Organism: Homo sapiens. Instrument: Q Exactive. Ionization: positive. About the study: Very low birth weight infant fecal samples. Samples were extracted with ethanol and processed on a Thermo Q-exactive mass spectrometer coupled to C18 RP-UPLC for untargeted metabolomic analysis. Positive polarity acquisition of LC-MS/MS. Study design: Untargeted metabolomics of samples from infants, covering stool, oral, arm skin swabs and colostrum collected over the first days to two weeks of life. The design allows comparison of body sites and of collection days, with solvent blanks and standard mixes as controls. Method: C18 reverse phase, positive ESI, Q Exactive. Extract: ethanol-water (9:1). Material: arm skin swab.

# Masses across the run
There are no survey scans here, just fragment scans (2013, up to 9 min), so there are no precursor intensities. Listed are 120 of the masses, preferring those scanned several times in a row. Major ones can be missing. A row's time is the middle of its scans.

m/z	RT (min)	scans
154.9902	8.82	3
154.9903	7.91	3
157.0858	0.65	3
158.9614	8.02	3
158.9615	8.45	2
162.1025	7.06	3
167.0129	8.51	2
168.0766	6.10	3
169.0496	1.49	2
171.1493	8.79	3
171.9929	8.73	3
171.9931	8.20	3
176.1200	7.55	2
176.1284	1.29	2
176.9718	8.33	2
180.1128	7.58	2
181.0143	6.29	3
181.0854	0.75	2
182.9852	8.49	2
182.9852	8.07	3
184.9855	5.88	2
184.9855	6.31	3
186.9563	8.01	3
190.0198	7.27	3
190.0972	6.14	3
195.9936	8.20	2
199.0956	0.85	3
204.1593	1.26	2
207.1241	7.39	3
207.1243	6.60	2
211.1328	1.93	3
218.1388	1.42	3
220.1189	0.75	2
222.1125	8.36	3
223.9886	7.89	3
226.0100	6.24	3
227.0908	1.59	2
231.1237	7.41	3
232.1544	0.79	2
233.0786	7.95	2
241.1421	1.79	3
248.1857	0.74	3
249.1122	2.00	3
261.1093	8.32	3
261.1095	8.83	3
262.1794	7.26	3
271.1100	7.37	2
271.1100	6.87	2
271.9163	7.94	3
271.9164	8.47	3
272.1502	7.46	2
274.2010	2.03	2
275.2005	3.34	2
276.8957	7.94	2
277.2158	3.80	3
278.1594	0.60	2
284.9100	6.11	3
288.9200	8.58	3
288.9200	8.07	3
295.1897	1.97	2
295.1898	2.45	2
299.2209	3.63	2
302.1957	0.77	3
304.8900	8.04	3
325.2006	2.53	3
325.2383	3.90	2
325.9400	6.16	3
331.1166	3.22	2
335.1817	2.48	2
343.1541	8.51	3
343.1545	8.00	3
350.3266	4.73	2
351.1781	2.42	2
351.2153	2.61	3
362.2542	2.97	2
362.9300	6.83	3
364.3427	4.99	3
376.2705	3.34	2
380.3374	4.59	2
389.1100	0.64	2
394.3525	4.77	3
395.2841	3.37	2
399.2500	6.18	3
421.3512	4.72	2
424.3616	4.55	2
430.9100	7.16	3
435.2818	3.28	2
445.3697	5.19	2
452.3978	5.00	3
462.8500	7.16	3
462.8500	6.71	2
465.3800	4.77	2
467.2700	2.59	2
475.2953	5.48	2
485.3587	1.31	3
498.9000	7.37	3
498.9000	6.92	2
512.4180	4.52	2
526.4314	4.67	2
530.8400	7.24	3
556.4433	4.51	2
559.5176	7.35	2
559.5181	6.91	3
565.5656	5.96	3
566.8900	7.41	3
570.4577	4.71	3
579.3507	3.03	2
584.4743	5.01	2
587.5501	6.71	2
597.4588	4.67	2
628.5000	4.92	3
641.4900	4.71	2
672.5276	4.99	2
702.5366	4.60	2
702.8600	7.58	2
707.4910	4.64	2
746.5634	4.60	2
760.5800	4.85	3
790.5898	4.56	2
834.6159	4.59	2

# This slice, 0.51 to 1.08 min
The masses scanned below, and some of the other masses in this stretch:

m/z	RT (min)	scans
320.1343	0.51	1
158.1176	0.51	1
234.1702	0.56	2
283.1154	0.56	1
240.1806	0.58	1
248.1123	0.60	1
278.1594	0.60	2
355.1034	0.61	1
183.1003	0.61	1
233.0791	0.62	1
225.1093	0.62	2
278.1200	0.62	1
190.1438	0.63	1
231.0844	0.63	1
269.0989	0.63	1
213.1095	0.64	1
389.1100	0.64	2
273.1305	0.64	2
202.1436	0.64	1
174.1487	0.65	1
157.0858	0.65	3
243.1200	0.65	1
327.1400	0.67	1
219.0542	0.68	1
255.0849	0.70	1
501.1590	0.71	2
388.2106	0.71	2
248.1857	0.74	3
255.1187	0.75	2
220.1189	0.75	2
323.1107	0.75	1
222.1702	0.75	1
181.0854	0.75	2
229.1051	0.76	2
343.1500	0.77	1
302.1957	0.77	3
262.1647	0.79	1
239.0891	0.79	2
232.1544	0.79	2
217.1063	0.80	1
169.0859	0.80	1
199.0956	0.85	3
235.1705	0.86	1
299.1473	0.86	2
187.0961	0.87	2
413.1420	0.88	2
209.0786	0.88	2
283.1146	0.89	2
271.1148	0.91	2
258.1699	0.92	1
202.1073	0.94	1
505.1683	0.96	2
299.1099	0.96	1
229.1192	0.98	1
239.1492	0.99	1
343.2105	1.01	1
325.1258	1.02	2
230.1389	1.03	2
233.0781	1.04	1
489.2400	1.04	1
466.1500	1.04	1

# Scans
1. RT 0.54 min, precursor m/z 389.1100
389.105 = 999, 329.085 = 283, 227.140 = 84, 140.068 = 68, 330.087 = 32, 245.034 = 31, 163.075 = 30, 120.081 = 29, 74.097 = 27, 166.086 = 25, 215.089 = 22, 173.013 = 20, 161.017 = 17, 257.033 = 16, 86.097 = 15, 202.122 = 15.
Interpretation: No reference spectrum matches. No formula scored well. Small ions: 120.081 C8H10N+, 86.097 C5H12N+, 74.097 C4H12N+.

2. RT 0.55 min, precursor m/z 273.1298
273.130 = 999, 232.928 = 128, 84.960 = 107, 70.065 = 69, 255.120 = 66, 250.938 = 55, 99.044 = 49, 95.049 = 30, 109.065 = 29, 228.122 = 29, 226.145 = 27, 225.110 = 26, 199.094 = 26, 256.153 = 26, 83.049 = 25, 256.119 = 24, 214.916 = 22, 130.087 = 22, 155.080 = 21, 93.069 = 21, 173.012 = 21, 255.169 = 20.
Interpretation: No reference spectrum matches. No formula scored well. Neutral losses: H2O to 255.120. Small ions: 70.065 C4H8N+.

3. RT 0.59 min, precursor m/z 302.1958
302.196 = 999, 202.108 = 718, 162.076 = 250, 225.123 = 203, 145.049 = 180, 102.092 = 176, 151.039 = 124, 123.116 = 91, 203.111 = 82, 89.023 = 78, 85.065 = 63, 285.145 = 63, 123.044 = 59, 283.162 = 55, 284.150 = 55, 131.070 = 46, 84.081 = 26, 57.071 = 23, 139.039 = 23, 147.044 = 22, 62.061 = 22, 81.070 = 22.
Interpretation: [M+H]+ of C15H27NO5; best candidate, uncertain: CC1(C)CC(O)CC(C)(C)N1CCOC(=O)CCC(=O)O.
Ranked candidates for C15H27NO5 [M+H]+: 68% CC1(C)CC(O)CC(C)(C)N1CCOC(=O)CCC(=O)O | 32% something else
Annotated peaks: 85.065 = C5H9O+ | 89.023 = C3H5O3+ | 102.092 = C5H12NO+ | 123.044 = C7H7O2+ | 123.116 = C9H15+ | 131.070 = C6H11O3+ | 145.049 = C6H9O4+ | 151.039 = C8H7O3+ | 162.076 = C6H12NO4+ | 202.108 = C9H16NO4+ | 302.196 = C15H28NO5+ precursor

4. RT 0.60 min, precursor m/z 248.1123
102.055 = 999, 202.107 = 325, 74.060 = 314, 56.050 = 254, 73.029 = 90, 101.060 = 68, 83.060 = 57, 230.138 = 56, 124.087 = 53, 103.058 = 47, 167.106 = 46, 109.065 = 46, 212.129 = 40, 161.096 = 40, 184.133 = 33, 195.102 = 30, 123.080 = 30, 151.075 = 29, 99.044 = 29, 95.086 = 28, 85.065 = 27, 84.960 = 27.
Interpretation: Best ion formula, uncertain: C10H18NO6+.
Annotated peaks: 56.050 = C3H6N+ | 73.029 = C3H5O2+ | 74.060 = C3H8NO+ | 101.060 = C5H9O2+ | 102.055 = C4H8NO2+ | 109.065 = C7H9O+ | 202.107 = C9H16NO4+ (loss of CH2O2)

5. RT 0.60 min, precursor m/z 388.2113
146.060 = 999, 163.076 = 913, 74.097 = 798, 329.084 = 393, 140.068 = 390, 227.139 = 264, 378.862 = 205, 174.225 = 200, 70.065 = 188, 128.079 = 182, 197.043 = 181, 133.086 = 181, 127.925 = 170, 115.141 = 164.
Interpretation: Best ion formula, uncertain: C22H30NO5+. This scan alone may not settle the call.
Annotated peaks: 70.065 = C4H8N+ | 74.097 = C4H12N+ | 146.060 = C9H8NO+ | 163.076 = C10H11O2+ | 197.043 = C9H9O5+

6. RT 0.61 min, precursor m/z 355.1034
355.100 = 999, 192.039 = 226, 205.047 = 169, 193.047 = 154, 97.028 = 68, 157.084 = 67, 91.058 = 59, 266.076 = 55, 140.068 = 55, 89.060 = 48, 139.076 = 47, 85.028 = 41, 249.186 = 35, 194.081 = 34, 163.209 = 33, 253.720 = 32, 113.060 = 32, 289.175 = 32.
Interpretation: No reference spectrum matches. No formula scored well. Small ions: 89.060 C4H9O2+, 85.028 C4H5O2+.

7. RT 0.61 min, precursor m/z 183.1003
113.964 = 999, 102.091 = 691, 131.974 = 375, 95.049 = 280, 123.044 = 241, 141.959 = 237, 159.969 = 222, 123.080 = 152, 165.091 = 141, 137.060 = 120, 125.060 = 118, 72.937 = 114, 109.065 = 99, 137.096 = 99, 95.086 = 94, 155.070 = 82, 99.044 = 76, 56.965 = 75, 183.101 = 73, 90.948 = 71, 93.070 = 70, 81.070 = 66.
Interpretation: C10H15O3+; most likely C10H14O3 as [M+H]+. No structure assigned. Much of the strong signal is not assigned to this ion.

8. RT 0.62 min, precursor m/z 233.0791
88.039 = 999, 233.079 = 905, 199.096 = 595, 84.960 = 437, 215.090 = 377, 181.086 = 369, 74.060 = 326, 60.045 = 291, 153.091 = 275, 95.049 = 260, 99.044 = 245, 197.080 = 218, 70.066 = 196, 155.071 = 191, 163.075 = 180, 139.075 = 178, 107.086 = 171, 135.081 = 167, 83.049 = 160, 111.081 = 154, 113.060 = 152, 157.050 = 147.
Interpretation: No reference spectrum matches. No formula scored well. Small ions: 155.071 C8H11O3+, 107.086 C8H11+, 88.039 C3H6NO2+, 74.060 C3H8NO+, 70.066 C4H8N+, 60.045 C2H6NO+.

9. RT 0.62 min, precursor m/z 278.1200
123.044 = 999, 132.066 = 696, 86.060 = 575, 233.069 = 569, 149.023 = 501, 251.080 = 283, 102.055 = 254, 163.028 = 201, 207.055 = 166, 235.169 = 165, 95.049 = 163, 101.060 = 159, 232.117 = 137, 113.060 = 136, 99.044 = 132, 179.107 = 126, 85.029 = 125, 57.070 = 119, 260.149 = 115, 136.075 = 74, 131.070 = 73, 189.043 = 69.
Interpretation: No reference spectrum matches. Formula candidates: C15H17FNO3+, score 0.25. Small ions: 102.055 C4H8NO2+, 86.060 C4H8NO+, 85.029 C4H5O2+, 57.070 C4H9+.

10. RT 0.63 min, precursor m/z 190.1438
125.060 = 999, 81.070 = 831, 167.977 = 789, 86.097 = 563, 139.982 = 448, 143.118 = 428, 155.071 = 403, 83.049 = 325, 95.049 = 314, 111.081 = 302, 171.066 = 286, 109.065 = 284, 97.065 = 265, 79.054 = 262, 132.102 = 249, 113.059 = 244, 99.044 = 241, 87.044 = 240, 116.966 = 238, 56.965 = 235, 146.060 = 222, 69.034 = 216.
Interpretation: Best ion formula, uncertain: C9H20NO3+.

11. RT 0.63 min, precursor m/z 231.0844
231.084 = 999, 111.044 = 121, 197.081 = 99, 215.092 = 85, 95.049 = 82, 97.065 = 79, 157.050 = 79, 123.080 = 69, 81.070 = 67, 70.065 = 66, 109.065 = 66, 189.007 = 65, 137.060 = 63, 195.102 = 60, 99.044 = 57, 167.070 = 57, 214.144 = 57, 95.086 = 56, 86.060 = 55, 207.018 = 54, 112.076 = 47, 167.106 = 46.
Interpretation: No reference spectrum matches. No formula scored well. Small ions: 95.086 C7H11+, 86.060 C4H8NO+, 81.070 C6H9+, 70.065 C4H8N+.

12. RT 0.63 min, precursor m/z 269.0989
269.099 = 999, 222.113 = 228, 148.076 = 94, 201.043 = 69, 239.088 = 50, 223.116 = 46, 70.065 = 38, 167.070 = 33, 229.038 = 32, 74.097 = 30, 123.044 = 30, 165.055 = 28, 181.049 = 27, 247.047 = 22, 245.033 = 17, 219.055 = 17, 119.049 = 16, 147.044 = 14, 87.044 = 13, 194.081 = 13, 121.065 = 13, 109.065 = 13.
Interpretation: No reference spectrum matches. No formula scored well. Neutral losses: CH2O to 239.088. Small ions: 87.044 C4H7O2+.

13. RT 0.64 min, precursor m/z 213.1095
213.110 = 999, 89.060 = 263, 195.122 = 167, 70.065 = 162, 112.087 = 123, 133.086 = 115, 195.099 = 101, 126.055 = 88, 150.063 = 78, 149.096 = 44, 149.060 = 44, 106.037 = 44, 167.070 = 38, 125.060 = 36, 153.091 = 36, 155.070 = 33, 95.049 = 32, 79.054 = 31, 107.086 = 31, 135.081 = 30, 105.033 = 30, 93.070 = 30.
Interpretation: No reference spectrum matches. No formula scored well. Neutral losses: H2O to 195.099. Small ions: 89.060 C4H9O2+, 70.065 C4H8N+.

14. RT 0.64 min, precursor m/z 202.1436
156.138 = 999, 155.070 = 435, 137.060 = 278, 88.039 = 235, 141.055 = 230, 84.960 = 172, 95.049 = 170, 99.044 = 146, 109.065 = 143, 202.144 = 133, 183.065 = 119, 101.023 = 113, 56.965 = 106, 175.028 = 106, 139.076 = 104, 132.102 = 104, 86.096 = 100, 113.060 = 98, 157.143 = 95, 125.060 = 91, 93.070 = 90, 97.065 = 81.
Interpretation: C10H20NO3+; most likely C10H19NO3 as [M+H]+. No structure assigned.
Annotated peaks: 86.096 = C5H12N+ | 88.039 = C3H6NO2+ | 93.070 = C7H9+ | 95.049 = C6H7O+ | 97.065 = C6H9O+ | 99.044 = C5H7O2+ | 101.023 = C4H5O3+ | 109.065 = C7H9O+ | 113.060 = C6H9O2+ (loss of C4H11NO) | 125.060 = C7H9O2+ | 132.102 = C6H14NO2+ (loss of C4H6O) | 139.076 = C8H11O2+ | 156.138 = C9H18NO+ (loss of CH2O2) | 202.144 = C10H20NO3+ precursor

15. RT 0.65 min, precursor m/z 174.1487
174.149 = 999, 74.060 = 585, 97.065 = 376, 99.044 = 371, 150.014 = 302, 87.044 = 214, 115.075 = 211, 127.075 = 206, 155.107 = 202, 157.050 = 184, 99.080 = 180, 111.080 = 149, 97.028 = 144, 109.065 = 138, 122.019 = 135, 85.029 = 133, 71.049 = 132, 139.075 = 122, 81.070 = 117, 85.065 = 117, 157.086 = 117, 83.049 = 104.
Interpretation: [M+H]+ of C9H19NO2; best candidate, uncertain: CC1(C)CC(O)CC(C)(C)N1O.
Ranked candidates for C9H19NO2 [M+H]+: 55% CC1(C)CC(O)CC(C)(C)N1O | 3% 3,3,7,7-tetramethyloxazepan-5-ol, CC1(C)CC(O)CC(C)(C)ON1 | 42% something else
Annotated peaks: 71.049 = C4H7O+ | 74.060 = C3H8NO+ | 81.070 = C6H9+ | 83.049 = C5H7O+ | 85.029 = C4H5O2+ | 85.065 = C5H9O+ (loss of C4H11NO) | 87.044 = C4H7O2+ (loss of C5H13N) | 97.065 = C6H9O+ | 99.080 = C6H11O+ (loss of C3H9NO) | 111.080 = C7H11O+ | 115.075 = C6H11O2+ (loss of C3H9N) | 174.149 = C9H20NO2+ precursor

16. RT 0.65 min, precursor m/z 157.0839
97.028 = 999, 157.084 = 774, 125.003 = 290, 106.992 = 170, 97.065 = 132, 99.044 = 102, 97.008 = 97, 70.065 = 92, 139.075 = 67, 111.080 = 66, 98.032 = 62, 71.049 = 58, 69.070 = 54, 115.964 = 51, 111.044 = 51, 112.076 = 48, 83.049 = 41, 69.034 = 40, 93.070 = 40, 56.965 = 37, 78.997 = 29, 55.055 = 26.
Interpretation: Best ion formula, uncertain: C6H14NaO3+. Much of the strong signal is not assigned to this ion.

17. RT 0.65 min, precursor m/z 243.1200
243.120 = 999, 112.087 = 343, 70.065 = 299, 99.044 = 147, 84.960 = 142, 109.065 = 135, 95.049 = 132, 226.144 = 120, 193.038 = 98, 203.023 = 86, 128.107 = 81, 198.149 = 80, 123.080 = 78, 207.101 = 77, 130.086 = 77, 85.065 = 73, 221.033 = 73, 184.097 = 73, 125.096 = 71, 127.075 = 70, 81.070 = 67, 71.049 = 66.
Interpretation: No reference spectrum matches. No formula scored well. Small ions: 81.070 C6H9+, 70.065 C4H8N+.

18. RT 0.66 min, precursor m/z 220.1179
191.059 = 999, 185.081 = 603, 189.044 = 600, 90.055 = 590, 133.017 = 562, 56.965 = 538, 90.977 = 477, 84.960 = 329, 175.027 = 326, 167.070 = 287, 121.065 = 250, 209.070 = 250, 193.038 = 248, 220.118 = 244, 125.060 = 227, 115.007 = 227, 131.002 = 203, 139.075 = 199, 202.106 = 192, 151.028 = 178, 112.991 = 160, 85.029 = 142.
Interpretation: Best ion formula, uncertain: C9H18NO5+. Much of the strong signal is not assigned to this ion.

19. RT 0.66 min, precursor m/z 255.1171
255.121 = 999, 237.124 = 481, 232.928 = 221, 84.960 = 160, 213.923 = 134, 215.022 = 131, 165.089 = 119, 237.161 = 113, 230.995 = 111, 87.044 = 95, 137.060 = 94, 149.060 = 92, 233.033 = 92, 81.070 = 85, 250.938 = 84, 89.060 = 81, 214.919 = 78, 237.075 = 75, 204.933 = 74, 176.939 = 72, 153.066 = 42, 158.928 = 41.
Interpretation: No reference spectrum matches. No formula scored well. Small ions: 89.060 C4H9O2+, 87.044 C4H7O2+, 81.070 C6H9+.

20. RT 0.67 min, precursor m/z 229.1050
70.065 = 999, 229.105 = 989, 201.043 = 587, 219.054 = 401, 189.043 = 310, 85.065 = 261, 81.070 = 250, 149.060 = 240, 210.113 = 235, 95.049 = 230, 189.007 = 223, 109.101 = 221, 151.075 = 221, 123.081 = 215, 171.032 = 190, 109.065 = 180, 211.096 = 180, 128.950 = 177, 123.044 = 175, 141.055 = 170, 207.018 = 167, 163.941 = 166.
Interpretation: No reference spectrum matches. No formula scored well. Small ions: 109.101 C8H13+, 70.065 C4H8N+.

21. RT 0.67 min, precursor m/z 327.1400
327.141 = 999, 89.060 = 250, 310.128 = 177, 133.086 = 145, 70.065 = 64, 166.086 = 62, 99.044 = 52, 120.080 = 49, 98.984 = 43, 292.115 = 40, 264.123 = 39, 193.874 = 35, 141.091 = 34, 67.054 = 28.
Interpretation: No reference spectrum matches. No formula scored well. Small ions: 120.080 C8H10N+, 89.060 C4H9O2+, 70.065 C4H8N+, 67.054 C5H7+.

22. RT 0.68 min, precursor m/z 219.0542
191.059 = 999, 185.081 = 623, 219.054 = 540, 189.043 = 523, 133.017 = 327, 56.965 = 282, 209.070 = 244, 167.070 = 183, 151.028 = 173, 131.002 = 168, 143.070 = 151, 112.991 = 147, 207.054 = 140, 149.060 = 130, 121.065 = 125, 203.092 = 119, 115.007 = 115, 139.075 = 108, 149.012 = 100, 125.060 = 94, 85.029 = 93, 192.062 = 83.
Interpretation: Probably not a sample metabolite as such: calcium adduct ion, CaC7H15O5+. This scan alone may not settle the call.

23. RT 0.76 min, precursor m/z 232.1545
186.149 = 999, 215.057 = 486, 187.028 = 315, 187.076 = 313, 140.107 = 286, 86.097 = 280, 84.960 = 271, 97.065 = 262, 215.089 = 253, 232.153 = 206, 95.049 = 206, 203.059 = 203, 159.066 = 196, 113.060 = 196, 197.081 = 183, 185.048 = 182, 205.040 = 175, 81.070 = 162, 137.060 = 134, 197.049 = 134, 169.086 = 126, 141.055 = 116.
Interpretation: Ion formula C11H22NO4+; adduct and structure open. Class: Carboxylic acids and derivatives.
Annotated peaks: 81.070 = C6H9+ | 86.097 = C5H12N+ | 95.049 = C6H7O+ | 97.065 = C6H9O+ | 113.060 = C6H9O2+ | 137.060 = C8H9O2+ | 140.107 = C8H14NO+ (loss of C3H8O3) | 159.066 = C7H11O4+ (loss of C4H11N) | 169.086 = C9H13O3+ | 186.149 = C10H20NO2+ (loss of CH2O2) | 232.153 = C11H22NO4+ precursor

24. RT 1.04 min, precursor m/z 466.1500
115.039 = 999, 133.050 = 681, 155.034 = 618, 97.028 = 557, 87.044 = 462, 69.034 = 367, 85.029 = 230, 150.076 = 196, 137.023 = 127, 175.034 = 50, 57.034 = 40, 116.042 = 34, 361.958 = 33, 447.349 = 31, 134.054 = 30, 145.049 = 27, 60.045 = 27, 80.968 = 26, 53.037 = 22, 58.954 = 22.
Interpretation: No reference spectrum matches. Formula candidates: C25H24NO8+, score 0.31. Small ions: 115.039 C5H7O3+, 87.044 C4H7O2+, 85.029 C4H5O2+.

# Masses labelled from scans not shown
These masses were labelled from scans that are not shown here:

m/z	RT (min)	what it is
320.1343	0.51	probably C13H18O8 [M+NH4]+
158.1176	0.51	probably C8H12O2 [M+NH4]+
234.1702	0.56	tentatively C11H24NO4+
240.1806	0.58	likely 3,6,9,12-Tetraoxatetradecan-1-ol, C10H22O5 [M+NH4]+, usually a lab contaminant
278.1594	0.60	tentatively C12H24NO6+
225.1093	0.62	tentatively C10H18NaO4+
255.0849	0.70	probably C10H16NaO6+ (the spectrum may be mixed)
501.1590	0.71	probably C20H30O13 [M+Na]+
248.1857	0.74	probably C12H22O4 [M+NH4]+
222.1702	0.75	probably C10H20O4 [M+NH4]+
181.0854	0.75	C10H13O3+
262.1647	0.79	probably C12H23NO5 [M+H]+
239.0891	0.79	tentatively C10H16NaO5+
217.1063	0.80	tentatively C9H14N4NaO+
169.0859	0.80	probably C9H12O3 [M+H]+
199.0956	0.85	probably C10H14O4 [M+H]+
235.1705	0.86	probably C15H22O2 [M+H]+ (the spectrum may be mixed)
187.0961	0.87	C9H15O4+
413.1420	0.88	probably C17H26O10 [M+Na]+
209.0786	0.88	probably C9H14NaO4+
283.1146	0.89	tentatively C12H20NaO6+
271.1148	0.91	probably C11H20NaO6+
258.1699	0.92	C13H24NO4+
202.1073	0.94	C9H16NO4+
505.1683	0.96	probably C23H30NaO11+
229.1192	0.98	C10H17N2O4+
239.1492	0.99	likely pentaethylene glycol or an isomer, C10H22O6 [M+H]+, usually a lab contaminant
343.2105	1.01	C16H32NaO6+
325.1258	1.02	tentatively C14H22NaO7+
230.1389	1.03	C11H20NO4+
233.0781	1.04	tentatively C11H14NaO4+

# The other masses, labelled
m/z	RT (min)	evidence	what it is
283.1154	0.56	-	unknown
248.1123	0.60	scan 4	tentatively C10H18NO6+
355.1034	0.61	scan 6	unknown
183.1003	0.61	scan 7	probably C10H14O3 [M+H]+ (the spectrum may be mixed)
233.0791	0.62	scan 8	unknown
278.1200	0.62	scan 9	unknown
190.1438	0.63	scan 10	tentatively C9H20NO3+
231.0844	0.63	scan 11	unknown
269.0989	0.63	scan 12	unknown
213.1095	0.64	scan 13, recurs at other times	unknown (perhaps background, or a peak's tail)
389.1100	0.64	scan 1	unknown
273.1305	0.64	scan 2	unknown
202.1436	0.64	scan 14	probably C10H19NO3 [M+H]+
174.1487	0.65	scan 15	tentatively CC1(C)CC(O)CC(C)(C)N1O, C9H19NO2 [M+H]+
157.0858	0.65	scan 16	tentatively C6H14NaO3+ (the spectrum may be mixed)
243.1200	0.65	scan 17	unknown
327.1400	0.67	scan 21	unknown
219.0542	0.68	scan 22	probably a calcium adduct ion
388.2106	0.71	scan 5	tentatively C22H30NO5+
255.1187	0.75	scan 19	unknown
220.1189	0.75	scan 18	tentatively C9H18NO5+ (the spectrum may be mixed)
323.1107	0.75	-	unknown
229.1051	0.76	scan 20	unknown
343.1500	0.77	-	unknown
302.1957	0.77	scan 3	tentatively CC1(C)CC(O)CC(C)(C)N1CCOC(=O)CCC(=O)O, C15H27NO5 [M+H]+, usually a lab contaminant
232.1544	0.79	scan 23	C11H22NO4+
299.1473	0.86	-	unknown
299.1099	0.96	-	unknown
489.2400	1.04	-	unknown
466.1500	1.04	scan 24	unknown